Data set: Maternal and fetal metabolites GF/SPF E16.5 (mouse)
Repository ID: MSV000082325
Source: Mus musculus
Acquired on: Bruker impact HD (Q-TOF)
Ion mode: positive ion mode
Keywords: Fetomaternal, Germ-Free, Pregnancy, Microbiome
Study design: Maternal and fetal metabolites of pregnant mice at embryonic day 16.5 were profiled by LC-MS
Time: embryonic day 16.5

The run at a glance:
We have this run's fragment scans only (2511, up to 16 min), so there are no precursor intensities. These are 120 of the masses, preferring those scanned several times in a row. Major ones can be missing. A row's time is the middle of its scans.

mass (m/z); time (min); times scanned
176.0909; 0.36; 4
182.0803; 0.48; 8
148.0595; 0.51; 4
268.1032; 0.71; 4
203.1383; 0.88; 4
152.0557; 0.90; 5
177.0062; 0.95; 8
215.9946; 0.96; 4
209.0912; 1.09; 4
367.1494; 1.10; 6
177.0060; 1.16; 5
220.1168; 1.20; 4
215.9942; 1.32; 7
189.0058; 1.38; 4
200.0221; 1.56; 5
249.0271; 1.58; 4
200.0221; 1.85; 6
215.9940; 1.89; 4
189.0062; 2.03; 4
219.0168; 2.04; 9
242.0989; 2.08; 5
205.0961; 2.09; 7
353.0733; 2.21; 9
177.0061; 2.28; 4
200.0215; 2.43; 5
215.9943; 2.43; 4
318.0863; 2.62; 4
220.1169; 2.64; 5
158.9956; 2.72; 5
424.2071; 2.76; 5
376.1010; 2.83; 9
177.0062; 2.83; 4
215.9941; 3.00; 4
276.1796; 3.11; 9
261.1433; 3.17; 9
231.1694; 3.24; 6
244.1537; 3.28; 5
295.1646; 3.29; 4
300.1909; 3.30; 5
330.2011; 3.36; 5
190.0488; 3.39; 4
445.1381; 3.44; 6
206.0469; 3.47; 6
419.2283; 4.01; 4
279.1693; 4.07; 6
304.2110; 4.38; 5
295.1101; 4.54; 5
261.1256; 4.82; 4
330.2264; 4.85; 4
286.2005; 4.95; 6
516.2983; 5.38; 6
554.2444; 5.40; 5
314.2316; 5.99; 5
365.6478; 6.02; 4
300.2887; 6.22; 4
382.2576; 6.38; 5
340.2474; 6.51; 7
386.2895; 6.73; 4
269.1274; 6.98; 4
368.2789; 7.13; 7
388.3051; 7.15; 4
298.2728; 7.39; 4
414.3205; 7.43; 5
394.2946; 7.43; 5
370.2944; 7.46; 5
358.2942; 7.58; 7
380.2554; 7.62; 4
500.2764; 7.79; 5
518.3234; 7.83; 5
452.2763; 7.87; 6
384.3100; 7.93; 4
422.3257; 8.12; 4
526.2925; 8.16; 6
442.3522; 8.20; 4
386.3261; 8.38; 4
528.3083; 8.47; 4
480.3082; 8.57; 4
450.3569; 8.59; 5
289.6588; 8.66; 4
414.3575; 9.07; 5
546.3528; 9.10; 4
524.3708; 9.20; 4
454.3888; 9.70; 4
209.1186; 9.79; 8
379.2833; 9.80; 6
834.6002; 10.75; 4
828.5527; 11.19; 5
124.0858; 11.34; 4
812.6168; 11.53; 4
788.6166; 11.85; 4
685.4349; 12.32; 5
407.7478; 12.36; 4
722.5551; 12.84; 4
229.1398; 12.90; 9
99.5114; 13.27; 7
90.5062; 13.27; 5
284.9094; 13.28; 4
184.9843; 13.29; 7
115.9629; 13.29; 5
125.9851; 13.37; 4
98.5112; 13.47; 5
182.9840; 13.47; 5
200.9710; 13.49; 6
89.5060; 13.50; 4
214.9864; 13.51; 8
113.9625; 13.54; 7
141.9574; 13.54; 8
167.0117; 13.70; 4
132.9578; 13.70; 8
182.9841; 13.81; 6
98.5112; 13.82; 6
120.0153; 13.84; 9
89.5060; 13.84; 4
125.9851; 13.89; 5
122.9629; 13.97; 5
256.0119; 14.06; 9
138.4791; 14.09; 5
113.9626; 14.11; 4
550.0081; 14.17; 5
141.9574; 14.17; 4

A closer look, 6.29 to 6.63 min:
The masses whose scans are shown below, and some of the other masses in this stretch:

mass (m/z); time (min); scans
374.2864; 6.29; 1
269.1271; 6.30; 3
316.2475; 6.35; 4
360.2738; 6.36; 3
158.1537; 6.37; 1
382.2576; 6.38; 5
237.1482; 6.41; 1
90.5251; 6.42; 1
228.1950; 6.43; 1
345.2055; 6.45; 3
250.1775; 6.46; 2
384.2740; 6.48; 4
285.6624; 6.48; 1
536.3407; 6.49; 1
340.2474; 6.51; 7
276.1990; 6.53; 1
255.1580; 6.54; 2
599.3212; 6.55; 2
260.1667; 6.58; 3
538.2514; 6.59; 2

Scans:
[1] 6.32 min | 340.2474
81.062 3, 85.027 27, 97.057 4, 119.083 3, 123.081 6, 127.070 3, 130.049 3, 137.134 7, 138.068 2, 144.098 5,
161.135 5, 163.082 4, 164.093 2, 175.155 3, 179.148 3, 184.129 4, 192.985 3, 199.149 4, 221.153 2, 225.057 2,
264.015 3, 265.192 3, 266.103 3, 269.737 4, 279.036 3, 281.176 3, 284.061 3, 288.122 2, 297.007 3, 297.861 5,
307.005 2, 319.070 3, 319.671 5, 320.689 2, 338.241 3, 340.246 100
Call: Tentative composition C19H34NO4+.

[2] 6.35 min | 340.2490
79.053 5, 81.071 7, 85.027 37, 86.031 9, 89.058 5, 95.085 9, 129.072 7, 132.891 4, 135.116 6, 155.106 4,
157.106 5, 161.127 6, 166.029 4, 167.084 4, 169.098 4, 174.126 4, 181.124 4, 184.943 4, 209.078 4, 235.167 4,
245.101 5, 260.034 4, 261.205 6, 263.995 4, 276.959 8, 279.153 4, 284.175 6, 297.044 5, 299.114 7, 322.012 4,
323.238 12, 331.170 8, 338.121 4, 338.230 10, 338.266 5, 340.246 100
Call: Tentative composition C19H34NO4+.

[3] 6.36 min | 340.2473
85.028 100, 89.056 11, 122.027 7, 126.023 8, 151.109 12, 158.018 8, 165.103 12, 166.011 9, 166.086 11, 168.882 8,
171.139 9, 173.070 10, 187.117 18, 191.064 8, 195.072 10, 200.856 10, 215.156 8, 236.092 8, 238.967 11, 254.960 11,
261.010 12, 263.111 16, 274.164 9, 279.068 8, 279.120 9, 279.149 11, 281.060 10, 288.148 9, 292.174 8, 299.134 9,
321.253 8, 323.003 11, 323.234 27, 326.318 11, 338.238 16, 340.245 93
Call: Tentative composition C19H34NO4+.

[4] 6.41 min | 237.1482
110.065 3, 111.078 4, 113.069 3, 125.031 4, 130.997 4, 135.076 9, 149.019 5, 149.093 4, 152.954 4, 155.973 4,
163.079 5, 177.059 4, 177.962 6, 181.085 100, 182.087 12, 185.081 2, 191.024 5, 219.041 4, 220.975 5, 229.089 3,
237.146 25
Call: Tentative composition C14H21O3+. Confidence 0.79.
Peak assignments:
- 181.085: C10H13O3+ loss of C4H8
- 237.146: C14H21O3+ (precursor)

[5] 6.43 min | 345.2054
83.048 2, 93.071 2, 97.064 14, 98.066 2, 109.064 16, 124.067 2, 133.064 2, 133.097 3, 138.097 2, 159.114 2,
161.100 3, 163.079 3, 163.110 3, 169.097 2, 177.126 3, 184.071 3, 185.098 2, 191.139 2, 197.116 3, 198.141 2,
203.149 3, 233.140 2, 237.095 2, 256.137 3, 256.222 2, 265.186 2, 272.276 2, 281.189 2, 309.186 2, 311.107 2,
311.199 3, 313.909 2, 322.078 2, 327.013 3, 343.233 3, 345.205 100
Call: Ion C21H29O4+, likely [M+H]+ of C21H28O4; structure open.

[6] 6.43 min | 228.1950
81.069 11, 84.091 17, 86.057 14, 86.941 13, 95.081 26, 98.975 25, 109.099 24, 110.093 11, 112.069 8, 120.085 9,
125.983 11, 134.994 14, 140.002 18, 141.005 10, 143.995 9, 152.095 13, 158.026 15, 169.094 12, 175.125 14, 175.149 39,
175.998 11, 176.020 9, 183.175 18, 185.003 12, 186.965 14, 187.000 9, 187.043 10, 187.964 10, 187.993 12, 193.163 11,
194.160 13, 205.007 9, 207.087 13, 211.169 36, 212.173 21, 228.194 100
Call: Ion formula C13H26NO2+; adduct and structure open. Much of the strong signal is not assigned to this ion.

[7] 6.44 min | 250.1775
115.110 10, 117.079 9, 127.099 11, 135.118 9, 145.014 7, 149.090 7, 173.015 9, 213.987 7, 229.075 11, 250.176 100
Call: Tentative composition C13H25NNaO2+. This ion alone may not settle the call.

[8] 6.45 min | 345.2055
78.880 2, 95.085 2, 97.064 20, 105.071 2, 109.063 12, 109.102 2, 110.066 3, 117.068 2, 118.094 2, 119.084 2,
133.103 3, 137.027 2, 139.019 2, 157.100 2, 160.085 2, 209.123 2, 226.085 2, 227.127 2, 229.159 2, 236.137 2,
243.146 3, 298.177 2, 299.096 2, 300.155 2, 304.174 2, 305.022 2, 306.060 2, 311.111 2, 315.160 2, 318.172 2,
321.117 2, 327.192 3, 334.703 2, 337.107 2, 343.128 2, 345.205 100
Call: Ion C21H29O4+, likely [M+H]+ of C21H28O4; structure open. Confidence 0.81. Likely class: Steroids and steroid derivatives.
Peak assignments:
- 95.085: C7H11+
- 97.064: C6H9O+
- 109.063: C7H9O+
- 117.068: C9H9+
- 119.084: C9H11+
- 157.100: C12H13+ loss of C9H16O4
- 227.127: C12H19O4+ loss of C9H10
- 229.159: C16H21O+ loss of C5H8O3
- 315.160: C19H23O4+ loss of C2H6
- 327.192: C21H27O3+ loss of H2O
Ranked candidates for C21H28O4 [M+H]+:
- 0.06 CC(=O)OC1C(=O)CC2C3CCC4=CC(=O)CCC4(C)C3CCC12C
- 0.05 CC(=O)OCC12CCC3C(CCC4=CC(=O)CCC43C)C1CCC2=O
- 0.05 CC12CCC(=O)C=C1CCC1C2CCC2(C)C1CC1OCC(=O)C12O
- 0.84 not listed

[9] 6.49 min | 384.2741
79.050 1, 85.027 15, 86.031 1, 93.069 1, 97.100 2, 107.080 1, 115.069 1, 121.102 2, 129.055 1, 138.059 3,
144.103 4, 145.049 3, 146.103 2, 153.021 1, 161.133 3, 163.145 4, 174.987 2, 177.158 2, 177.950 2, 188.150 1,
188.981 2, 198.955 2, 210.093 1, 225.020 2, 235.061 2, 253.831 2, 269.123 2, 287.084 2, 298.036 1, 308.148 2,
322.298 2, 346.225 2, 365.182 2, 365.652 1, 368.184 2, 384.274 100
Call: Tentative composition C21H38NO5+.

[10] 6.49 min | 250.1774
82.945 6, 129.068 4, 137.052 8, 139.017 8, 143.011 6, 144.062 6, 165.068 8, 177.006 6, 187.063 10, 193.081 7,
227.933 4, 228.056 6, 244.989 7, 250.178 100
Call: Tentative composition C13H25NNaO2+. This ion alone may not settle the call.

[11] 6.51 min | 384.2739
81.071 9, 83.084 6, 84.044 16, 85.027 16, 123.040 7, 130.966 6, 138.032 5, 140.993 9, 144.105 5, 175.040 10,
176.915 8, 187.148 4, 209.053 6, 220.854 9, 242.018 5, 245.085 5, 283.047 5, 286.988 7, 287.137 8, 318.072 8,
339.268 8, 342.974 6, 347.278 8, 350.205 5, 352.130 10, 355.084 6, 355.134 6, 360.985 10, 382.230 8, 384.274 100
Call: Tentative composition C21H38NO5+.

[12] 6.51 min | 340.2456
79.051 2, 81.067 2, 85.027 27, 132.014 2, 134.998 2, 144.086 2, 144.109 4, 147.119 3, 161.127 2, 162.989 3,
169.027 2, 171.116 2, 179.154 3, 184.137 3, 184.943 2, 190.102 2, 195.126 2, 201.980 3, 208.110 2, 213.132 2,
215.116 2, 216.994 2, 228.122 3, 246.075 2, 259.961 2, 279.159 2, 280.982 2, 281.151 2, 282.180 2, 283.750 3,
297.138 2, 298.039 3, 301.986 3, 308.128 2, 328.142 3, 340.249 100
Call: Tentative composition C19H34NO4+. A better scan would help confirm this. Confidence 0.81.
Peak assignments:
- 85.027: C4H5O2+
- 171.116: C13H15+
- 228.122: C11H18NO4+ loss of C8H16
- 340.249: C19H34NO4+ (precursor)

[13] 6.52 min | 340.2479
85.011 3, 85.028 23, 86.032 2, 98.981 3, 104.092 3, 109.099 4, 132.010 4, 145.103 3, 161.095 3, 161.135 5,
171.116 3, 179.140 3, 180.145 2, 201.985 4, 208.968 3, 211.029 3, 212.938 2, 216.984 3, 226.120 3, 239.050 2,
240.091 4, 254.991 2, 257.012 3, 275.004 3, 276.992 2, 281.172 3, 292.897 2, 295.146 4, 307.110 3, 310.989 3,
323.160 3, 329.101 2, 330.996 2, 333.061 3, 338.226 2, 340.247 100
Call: Tentative composition C19H34NO4+.

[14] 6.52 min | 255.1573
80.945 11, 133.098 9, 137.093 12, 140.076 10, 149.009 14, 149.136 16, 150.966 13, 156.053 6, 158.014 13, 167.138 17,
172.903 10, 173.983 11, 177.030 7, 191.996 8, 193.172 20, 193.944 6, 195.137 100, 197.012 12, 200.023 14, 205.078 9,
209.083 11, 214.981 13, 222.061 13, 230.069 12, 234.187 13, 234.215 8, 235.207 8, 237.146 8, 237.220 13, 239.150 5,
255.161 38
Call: Tentative composition C12H24NaO4+. A better scan would help confirm this. Much of the strong signal is not assigned to this ion.

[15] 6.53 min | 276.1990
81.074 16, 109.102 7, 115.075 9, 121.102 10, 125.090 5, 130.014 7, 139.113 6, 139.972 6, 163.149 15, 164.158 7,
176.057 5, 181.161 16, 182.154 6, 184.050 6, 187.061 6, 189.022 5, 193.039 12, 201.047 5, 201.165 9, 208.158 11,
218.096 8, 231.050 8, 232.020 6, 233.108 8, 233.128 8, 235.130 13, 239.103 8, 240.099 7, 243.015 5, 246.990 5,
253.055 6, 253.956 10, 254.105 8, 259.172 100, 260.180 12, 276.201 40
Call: Neutral losses: NH3 to 259.172. Formula candidates: C14H30NO2S+ 0.14.

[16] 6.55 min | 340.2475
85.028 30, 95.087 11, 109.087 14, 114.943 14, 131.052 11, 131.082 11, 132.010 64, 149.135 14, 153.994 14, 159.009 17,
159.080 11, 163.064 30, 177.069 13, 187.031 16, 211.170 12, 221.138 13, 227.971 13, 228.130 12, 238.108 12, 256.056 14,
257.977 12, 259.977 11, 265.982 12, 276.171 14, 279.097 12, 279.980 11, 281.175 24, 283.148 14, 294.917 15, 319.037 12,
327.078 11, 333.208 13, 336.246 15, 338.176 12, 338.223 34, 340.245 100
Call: Tentative composition C19H34NO4+. A better scan would help confirm this. Much of the strong signal is not assigned to this ion.

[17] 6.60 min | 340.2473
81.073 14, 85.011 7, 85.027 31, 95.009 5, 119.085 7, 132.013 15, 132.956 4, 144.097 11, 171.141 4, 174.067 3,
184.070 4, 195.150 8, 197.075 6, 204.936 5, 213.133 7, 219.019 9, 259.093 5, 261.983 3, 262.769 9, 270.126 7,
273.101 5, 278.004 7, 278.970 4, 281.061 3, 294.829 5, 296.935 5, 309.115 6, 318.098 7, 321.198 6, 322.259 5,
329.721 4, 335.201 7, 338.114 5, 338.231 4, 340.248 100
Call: Tentative composition C19H34NO4+.

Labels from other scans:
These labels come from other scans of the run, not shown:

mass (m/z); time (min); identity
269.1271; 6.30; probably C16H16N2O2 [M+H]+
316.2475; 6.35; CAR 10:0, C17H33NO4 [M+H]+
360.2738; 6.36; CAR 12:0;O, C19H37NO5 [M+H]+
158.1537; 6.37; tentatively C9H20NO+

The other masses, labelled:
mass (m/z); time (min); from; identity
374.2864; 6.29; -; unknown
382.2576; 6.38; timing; probably [M+Na]+ of the molecule that gives 360.2738 (CAR 12:0;O)
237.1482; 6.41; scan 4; tentatively C14H21O3+
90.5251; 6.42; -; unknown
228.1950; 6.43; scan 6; probably C13H26NO2+ (the spectrum may be mixed)
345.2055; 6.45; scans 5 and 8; probably C21H28O4 [M+H]+
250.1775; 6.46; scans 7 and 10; tentatively C13H25NNaO2+
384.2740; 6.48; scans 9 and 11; tentatively C21H38NO5+
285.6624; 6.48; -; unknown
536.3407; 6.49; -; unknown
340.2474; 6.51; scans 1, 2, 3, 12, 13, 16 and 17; tentatively C19H34NO4+
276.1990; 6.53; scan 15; unknown
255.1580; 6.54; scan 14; tentatively C12H24NaO4+ (the spectrum may be mixed)
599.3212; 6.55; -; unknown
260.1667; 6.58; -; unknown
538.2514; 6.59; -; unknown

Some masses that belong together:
- At 6.36 min, 2 masses probably come from one molecule, CAR 12:0;O (C19H37NO5): 360.2738 [M+H]+ and 382.2576 [M+Na]+.